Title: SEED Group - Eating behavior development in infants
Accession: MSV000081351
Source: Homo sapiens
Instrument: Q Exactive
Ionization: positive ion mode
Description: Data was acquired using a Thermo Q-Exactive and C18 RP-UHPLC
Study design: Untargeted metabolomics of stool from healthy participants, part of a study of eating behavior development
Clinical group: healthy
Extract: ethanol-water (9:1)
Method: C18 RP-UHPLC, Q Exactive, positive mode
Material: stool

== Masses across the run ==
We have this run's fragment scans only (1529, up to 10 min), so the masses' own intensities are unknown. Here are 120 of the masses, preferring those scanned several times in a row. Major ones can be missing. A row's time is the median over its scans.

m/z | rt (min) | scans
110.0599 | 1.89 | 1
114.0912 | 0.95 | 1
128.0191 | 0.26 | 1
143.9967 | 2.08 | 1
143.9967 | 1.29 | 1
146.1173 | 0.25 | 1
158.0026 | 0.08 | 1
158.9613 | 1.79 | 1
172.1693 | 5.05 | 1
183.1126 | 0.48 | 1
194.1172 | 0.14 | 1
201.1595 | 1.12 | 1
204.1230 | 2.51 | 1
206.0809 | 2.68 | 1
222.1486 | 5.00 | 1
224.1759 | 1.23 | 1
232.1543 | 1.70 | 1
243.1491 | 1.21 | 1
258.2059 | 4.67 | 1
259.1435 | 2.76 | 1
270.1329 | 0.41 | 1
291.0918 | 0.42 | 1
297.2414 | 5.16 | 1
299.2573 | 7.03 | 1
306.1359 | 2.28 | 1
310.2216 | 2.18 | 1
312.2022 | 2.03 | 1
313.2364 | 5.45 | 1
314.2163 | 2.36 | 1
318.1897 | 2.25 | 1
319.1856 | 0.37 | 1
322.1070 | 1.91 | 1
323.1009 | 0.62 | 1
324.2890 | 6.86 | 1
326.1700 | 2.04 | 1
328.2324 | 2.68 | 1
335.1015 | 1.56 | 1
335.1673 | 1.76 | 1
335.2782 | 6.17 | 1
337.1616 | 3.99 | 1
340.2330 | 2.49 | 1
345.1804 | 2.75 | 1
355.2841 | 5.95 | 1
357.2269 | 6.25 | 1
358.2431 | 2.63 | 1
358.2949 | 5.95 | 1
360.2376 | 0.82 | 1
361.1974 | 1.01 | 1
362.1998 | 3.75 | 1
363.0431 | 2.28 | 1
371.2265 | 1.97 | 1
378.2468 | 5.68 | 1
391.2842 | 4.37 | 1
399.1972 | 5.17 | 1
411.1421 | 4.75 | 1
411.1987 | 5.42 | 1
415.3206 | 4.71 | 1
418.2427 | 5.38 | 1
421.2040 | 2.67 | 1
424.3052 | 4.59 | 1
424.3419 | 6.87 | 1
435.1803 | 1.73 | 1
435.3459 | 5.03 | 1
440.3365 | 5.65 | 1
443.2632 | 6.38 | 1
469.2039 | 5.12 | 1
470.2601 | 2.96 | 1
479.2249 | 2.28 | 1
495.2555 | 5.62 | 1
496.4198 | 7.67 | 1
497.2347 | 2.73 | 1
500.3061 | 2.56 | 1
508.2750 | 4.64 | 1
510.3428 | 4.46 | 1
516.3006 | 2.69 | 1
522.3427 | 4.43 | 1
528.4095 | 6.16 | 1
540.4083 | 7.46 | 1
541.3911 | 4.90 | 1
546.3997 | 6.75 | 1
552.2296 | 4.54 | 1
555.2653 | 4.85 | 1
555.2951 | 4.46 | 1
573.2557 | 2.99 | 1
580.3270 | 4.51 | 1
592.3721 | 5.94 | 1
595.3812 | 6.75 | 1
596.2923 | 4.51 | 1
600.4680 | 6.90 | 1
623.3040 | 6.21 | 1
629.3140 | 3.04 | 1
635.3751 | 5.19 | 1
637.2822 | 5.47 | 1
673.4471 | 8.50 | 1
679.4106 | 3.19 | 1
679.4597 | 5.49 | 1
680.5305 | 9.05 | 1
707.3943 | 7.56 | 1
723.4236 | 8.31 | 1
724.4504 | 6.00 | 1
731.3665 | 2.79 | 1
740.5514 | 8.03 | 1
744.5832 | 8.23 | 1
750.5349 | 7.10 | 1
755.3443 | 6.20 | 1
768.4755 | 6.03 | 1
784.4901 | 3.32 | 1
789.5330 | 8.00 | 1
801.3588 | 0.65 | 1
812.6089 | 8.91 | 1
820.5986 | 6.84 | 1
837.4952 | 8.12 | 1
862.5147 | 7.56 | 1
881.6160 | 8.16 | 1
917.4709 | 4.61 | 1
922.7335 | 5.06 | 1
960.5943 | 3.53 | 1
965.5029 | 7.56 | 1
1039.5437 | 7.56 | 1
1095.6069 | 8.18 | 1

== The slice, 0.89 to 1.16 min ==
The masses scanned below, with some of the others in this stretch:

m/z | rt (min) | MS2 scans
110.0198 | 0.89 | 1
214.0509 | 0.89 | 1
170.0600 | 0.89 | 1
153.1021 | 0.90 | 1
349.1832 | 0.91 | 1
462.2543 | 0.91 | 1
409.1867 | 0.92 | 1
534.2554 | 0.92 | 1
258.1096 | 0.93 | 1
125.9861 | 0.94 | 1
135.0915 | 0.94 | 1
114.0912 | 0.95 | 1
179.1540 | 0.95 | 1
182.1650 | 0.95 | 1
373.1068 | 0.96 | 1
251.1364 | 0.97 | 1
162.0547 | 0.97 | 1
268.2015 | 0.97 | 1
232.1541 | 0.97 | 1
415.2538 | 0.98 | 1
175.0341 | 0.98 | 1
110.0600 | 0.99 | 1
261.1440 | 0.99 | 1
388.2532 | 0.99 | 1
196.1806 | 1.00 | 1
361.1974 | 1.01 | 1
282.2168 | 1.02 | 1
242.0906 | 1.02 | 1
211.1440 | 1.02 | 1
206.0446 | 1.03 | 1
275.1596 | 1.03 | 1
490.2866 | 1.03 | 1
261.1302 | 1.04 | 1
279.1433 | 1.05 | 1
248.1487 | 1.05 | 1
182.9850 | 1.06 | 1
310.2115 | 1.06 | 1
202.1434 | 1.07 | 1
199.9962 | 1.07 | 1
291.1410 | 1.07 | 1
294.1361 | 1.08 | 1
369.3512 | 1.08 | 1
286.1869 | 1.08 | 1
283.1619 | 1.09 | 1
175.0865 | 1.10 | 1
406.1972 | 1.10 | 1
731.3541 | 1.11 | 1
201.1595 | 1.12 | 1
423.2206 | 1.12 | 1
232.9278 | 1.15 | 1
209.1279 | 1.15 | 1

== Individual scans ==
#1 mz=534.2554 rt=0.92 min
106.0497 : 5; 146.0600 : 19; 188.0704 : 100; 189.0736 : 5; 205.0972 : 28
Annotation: Ion formula C25H36N5O8+; adduct and structure open. Confidence 0.90.
Fragment ions: 106.0497 = C3H8NO3+ | 146.0600 = C9H8NO+ | 188.0704 = C11H10NO2+ | 205.0972 = C11H13N2O2+

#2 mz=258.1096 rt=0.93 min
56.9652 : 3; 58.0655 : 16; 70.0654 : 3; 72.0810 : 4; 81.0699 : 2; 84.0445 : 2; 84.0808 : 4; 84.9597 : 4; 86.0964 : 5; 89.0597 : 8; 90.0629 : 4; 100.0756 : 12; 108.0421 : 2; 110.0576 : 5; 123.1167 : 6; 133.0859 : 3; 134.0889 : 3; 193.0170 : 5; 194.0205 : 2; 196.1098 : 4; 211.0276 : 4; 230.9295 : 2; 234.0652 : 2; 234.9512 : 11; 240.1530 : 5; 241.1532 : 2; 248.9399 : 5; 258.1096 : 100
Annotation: C13H17NNaO3+; most likely C13H17NO3 as [M+Na]+. No structure assigned. Another ion of the same compound would help confirm this. Confidence 0.88.
Fragment ions: 58.0655 = C3H8N+ | 70.0654 = C4H8N+ | 72.0810 = C4H10N+ | 81.0699 = C6H9+ | 84.0445 = C4H6NO+ | 84.0808 = C5H10N+ | 86.0964 = C5H12N+ | 100.0756 = C5H10NO+ | 108.0421 = C4H7NNaO+ | 110.0576 = C4H9NNaO+ | 123.1167 = C9H15+ | 196.1098 = C12H15NNa+ loss of CH2O3 | 258.1096 = C13H17NNaO3+ (precursor)

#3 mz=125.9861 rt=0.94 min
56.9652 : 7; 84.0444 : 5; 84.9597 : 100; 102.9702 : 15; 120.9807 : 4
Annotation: Probably not a sample metabolite as such: calcium adduct ion, CaC3H4NO2+. Confidence 0.65.

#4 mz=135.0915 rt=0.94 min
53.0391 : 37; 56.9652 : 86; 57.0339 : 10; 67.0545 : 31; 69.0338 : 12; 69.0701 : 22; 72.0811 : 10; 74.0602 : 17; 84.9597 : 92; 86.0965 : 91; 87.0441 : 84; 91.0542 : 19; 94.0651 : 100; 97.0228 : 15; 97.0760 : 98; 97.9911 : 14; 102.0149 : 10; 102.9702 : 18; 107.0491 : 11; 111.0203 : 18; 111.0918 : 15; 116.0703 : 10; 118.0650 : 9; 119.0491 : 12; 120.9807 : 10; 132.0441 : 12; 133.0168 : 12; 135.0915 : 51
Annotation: Ion formula C8H11N2+; adduct and structure open. Much of the strong signal is not assigned to this ion.

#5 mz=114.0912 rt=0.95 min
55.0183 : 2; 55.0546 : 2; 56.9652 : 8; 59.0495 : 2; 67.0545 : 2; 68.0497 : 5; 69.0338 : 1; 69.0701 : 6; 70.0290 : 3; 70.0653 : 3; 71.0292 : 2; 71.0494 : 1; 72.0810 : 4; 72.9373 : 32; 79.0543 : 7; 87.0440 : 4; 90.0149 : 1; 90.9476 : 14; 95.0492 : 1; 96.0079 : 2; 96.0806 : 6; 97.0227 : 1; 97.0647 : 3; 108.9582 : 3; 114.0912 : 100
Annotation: Best ion formula, uncertain: C6H12NO+.

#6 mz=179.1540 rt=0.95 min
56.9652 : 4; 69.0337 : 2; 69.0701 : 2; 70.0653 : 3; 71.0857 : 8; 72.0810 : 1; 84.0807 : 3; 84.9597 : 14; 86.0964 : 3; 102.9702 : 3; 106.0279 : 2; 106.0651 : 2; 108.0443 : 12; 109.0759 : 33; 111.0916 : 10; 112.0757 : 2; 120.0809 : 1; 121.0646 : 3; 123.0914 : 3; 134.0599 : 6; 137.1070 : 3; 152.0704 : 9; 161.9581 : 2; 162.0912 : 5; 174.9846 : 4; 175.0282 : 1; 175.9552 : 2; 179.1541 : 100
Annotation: Best ion formula, uncertain: C11H19N2+.

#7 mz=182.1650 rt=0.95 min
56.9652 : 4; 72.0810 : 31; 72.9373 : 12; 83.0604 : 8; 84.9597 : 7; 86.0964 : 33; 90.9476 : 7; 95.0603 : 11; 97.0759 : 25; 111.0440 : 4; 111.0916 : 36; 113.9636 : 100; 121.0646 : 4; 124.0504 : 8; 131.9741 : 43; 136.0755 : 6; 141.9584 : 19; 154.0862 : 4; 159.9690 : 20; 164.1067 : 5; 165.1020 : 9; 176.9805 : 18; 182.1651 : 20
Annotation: Best ion formula, uncertain: C10H20N3+. This spectrum alone may not be enough to confirm it. Much of the strong signal is not assigned to this ion.

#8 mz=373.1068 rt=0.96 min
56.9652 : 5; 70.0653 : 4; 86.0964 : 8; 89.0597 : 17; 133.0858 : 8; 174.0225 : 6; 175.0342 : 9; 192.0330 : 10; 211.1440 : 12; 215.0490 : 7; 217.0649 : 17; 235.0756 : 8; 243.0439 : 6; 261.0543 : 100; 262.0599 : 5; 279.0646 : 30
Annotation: Fragments with one fitting formula: 89.0597 C4H9O2+, 86.0964 C5H12N+. Ranked ion formulas (unconfirmed): C15H21N2O7S+ 0.16.

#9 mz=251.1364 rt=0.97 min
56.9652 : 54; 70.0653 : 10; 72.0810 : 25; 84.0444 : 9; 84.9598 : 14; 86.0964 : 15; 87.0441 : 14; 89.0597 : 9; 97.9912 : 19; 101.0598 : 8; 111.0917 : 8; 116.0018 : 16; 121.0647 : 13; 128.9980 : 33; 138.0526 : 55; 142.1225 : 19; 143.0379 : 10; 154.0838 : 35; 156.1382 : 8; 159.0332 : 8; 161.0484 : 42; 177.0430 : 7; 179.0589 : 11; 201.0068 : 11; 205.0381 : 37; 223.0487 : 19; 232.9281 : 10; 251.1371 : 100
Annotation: C11H20N2NaO3+; most likely C11H20N2O3 as [M+Na]+. No structure assigned.

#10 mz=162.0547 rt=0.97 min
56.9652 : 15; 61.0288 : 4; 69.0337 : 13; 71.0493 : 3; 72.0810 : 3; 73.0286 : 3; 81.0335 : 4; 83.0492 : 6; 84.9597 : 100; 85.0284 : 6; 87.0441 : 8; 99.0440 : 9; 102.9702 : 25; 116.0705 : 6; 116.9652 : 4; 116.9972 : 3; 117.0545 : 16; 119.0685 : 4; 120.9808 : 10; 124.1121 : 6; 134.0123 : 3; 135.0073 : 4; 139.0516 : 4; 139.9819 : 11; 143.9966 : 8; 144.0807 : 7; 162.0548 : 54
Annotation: Best ion formula, uncertain: C9H8NO2+. A better scan would help confirm this. Much of the strong signal is not assigned to this ion.

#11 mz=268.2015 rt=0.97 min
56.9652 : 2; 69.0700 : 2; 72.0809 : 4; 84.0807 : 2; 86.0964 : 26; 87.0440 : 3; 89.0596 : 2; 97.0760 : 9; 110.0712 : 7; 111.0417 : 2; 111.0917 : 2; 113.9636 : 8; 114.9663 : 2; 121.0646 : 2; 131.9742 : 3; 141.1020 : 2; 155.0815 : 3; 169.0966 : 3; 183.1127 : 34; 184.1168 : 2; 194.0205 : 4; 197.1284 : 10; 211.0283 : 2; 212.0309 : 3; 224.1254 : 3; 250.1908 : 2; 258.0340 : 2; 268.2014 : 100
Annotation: C14H26N3O2+; most likely C14H25N3O2 as [M+H]+. No structure assigned. Confidence 0.77.
Fragment ions: 69.0700 = C5H9+ | 72.0809 = C4H10N+ | 84.0807 = C5H10N+ | 86.0964 = C5H12N+ | 87.0440 = C4H7O2+ | 97.0760 = C5H9N2+ | 110.0712 = C5H8N3+ | 111.0917 = C6H11N2+ | 121.0646 = C8H9O+ | 141.1020 = C7H13N2O+ | 155.0815 = C7H11N2O2+ | 169.0966 = C8H13N2O2+ loss of C6H13N | 183.1127 = C9H15N2O2+ loss of C5H11N | 197.1284 = C10H17N2O2+ loss of C4H9N | 250.1908 = C14H24N3O+ loss of H2O | 268.2014 = C14H26N3O2+ (precursor)

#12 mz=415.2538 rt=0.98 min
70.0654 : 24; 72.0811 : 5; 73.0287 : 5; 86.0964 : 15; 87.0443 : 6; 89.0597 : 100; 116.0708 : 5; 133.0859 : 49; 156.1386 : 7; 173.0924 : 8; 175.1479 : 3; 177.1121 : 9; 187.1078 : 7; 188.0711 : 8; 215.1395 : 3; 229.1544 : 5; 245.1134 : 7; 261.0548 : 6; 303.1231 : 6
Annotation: Fragments with one fitting formula: 156.1386 C9H18NO+, 116.0708 C5H10NO2+, 89.0597 C4H9O2+, 87.0443 C4H7O2+, 86.0964 C5H12N+, 72.0811 C4H10N+, 70.0654 C4H8N+. Ranked ion formulas (unconfirmed): C19H35N4O6+ 0.10.

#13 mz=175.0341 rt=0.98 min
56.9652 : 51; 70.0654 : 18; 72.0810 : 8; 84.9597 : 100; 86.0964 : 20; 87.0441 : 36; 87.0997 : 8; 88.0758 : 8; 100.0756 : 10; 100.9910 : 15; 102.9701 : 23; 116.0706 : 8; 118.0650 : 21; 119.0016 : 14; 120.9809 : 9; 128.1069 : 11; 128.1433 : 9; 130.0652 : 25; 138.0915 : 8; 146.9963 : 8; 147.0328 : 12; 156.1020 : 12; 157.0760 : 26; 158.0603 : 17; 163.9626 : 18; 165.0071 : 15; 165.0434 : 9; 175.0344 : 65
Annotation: No confident match or formula.

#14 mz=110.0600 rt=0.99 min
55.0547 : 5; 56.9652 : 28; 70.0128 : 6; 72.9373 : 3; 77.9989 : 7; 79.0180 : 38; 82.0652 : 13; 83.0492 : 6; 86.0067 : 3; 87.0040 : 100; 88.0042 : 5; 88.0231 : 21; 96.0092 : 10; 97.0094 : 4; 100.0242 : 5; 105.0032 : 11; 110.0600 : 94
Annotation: Best ion formula, uncertain: C6H8NO+. A better scan would help confirm this. Much of the strong signal is not assigned to this ion.

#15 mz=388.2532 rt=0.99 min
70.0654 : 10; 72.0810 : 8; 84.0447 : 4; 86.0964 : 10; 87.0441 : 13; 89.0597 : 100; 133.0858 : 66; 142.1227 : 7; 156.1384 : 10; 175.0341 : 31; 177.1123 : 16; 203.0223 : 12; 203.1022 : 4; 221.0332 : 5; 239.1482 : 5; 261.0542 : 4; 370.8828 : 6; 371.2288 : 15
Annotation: Best ion formula, uncertain: C17H34N5O5+. A better scan would help confirm this. Confidence 0.80.
Fragment ions: 70.0654 = C4H8N+ | 72.0810 = C4H10N+ | 86.0964 = C5H12N+ | 87.0441 = C4H7O2+ | 142.1227 = C8H16NO+ | 156.1384 = C9H18NO+ | 175.0341 = C5H7N2O5+ | 203.1022 = C8H15N2O4+ | 371.2288 = C17H31N4O5+ loss of NH3

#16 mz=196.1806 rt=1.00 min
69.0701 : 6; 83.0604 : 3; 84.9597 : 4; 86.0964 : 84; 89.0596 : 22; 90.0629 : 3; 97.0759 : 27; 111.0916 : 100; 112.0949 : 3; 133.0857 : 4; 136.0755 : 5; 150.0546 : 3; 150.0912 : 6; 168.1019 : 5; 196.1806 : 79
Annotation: Best ion formula, uncertain: C11H22N3+. Confidence 0.51.
Fragment ions: 69.0701 = C5H9+ | 86.0964 = C5H12N+ | 97.0759 = C5H9N2+ loss of C6H13N | 111.0916 = C6H11N2+ loss of C5H11N | 196.1806 = C11H22N3+ (precursor)
Ranked candidates for C11H21N3 [M+H]+: di(piperidin-1-yl)methanimine, N=C(N1CCCCC1)N1CCCCC1, p=23% | not listed, p=77%

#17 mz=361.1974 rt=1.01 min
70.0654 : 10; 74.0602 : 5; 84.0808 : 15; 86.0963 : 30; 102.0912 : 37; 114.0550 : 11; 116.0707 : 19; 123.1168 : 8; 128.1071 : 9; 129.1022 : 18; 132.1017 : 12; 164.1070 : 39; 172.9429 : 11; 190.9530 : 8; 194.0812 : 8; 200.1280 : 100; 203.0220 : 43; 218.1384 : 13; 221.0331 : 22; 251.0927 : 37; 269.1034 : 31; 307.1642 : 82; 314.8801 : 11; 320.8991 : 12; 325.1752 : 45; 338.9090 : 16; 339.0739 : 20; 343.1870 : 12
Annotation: Best ion formula, uncertain: C16H29N2O7+. A better scan would help confirm this. Confidence 0.81.
Fragment ions: 70.0654 = C4H8N+ | 74.0602 = C3H8NO+ | 84.0808 = C5H10N+ | 86.0963 = C5H12N+ | 102.0912 = C5H12NO+ | 114.0550 = C5H8NO2+ | 116.0707 = C5H10NO2+ | 123.1168 = C9H15+ | 128.1071 = C7H14NO+ | 129.1022 = C6H13N2O+ | 132.1017 = C6H14NO2+ | 164.1070 = C10H14NO+ | 194.0812 = C10H12NO3+ | 200.1280 = C10H18NO3+ | 218.1384 = C10H20NO4+ | 307.1642 = C16H23N2O4+ loss of 3 H2O | 325.1752 = C16H25N2O5+ loss of 2 H2O | 343.1870 = C16H27N2O6+ loss of H2O

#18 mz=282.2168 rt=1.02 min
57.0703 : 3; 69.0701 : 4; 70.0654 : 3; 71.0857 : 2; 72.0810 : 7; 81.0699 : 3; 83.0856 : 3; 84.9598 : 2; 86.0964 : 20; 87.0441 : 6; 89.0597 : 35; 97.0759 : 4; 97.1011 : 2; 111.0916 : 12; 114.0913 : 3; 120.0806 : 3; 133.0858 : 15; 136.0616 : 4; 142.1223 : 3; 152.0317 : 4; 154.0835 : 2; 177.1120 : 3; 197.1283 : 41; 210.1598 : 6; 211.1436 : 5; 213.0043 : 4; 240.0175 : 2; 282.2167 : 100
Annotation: C15H28N3O2+; most likely C15H27N3O2 as [M+H]+. No structure assigned. A better scan would help confirm this. Confidence 0.76.
Fragment ions: 57.0703 = C4H9+ | 69.0701 = C5H9+ | 70.0654 = C4H8N+ | 71.0857 = C5H11+ | 72.0810 = C4H10N+ | 81.0699 = C6H9+ | 83.0856 = C6H11+ | 86.0964 = C5H12N+ | 87.0441 = C4H7O2+ | 97.0759 = C5H9N2+ | 97.1011 = C7H13+ | 111.0916 = C6H11N2+ | 114.0913 = C6H12NO+ | 120.0806 = C8H10N+ | 142.1223 = C8H16NO+ | 197.1283 = C10H17N2O2+ loss of C5H11N | 210.1598 = C11H20N3O+ loss of C4H8O | 211.1436 = C11H19N2O2+ loss of C4H9N | 282.2167 = C15H28N3O2+ (precursor)

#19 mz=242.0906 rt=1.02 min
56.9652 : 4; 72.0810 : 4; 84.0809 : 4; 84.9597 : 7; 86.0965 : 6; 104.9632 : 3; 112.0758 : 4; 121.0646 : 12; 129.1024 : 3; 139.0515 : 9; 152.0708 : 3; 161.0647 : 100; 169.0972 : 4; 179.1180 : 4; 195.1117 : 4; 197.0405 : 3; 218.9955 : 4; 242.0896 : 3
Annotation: Fragments with one fitting formula: 121.0646 C8H9O+, 86.0965 C5H12N+.

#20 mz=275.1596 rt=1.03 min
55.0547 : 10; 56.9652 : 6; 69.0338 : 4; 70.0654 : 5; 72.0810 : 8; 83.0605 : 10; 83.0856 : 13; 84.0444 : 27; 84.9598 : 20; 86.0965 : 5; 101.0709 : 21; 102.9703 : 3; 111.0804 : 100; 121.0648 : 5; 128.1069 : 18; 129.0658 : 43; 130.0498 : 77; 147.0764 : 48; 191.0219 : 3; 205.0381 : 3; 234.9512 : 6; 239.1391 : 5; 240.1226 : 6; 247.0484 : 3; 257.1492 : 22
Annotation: C12H23N2O5+; most likely C12H22N2O5 as [M+H]+. No structure assigned. Confidence 0.97. Class: Carboxylic acids and derivatives.
Fragment ions: 55.0547 = C4H7+ | 70.0654 = C4H8N+ | 72.0810 = C4H10N+ | 83.0605 = C4H7N2+ | 83.0856 = C6H11+ | 84.0444 = C4H6NO+ | 86.0965 = C5H12N+ | 101.0709 = C4H9N2O+ | 111.0804 = C7H11O+ | 121.0648 = C8H9O+ | 128.1069 = C7H14NO+ | 129.0658 = C5H9N2O2+ | 130.0498 = C5H8NO3+ | 147.0764 = C5H11N2O3+ | 239.1391 = C12H19N2O3+ loss of 2 H2O | 240.1226 = C12H18NO4+ loss of H2O + NH3 | 257.1492 = C12H21N2O4+ loss of H2O

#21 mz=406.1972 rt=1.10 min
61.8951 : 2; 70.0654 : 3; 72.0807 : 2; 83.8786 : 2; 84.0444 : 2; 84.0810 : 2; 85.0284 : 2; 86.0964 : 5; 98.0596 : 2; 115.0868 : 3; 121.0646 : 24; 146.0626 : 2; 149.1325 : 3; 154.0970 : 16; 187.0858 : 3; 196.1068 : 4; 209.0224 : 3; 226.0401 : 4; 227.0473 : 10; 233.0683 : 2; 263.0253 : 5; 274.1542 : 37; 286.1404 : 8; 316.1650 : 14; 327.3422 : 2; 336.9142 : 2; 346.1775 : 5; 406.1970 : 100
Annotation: Neutral losses: C2H4O2 to 346.1775, C5H8O4 to 274.1542. Fragments with one fitting formula: 154.0970 C7H12N3O+, 149.1325 C11H17+, 121.0646 C8H9O+, 115.0868 C5H11N2O+, 86.0964 C5H12N+, 85.0284 C4H5O2+, 84.0810 C5H10N+, 84.0444 C4H6NO+, 72.0807 C4H10N+, 70.0654 C4H8N+.

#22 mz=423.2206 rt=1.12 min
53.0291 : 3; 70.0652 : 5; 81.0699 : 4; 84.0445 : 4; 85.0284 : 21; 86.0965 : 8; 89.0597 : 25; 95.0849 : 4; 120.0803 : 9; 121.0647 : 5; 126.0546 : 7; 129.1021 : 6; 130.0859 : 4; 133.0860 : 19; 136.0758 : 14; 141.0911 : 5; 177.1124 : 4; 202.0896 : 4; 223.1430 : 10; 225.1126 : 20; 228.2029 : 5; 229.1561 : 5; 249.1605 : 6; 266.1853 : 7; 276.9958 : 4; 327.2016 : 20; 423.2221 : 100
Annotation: C18H32N4NaO6+; most likely C18H32N4O6 as [M+Na]+. No structure assigned. Another ion of the same compound would help confirm this. Confidence 0.89.
Fragment ions: 70.0652 = C4H8N+ | 81.0699 = C6H9+ | 84.0445 = C4H6NO+ | 85.0284 = C4H5O2+ | 86.0965 = C5H12N+ | 89.0597 = C4H9O2+ | 95.0849 = C7H11+ | 120.0803 = C8H10N+ | 121.0647 = C8H9O+ | 126.0546 = C6H8NO2+ | 129.1021 = C6H13N2O+ | 130.0859 = C6H12NO2+ | 136.0758 = C8H10NO+ | 141.0911 = C8H13O2+ | 223.1430 = C12H19N2O2+ | 229.1561 = C14H22NaO+ | 266.1853 = C14H24N3O2+ | 423.2221 = C18H32N4NaO6+ (precursor)

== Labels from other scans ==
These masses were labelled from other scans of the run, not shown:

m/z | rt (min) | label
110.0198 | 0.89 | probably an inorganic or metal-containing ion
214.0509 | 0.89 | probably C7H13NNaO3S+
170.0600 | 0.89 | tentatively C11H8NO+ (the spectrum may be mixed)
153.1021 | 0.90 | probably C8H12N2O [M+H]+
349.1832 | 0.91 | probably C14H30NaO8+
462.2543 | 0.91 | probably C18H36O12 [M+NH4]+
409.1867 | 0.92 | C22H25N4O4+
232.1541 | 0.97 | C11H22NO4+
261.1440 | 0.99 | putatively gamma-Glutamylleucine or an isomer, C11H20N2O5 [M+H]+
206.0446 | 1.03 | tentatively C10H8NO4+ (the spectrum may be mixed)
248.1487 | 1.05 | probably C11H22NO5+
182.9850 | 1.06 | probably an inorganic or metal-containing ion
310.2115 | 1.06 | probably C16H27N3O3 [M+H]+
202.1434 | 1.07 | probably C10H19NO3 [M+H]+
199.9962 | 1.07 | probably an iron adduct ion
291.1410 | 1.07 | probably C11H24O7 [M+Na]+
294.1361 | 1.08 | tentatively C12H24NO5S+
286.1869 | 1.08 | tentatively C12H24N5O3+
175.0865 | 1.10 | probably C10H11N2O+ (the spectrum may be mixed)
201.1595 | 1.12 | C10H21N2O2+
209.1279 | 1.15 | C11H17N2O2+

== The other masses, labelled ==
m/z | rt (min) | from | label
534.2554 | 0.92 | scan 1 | C25H36N5O8+
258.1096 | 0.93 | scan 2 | probably C13H17NO3 [M+Na]+
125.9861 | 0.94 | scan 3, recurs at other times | probably a calcium adduct ion (perhaps background, or a peak's tail)
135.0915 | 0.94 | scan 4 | probably C8H11N2+ (the spectrum may be mixed)
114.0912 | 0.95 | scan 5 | tentatively C6H12NO+
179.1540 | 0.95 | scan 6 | tentatively C11H19N2+
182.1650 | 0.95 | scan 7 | tentatively C10H20N3+ (the spectrum may be mixed)
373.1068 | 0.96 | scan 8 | no label
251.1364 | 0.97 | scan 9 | probably C11H20N2O3 [M+Na]+
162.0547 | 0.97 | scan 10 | tentatively C9H8NO2+ (the spectrum may be mixed)
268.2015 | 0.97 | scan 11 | probably C14H25N3O2 [M+H]+
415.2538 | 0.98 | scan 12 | no label
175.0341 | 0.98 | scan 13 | no label
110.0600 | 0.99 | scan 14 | tentatively C6H8NO+ (the spectrum may be mixed)
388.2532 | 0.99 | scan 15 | tentatively C17H34N5O5+
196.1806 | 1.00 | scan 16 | tentatively C11H22N3+
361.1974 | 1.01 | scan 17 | tentatively C16H29N2O7+
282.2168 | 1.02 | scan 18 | probably C15H27N3O2 [M+H]+
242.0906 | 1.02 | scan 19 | no label
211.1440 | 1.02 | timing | probably [M+H-H2O]+ of the molecule that gives 251.1364 (C11H20N2O3)
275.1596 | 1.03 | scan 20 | probably C12H22N2O5 [M+H]+
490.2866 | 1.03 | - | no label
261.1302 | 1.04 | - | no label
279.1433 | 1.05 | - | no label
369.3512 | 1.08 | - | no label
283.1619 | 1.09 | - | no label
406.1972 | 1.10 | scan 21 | no label
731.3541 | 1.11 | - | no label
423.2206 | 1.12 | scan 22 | probably C18H32N4O6 [M+Na]+
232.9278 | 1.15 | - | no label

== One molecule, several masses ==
- At 0.97 min, 2 masses probably come from one molecule, C11H20N2O3: 251.1364 [M+Na]+ and 211.1440 [M+H-H2O]+.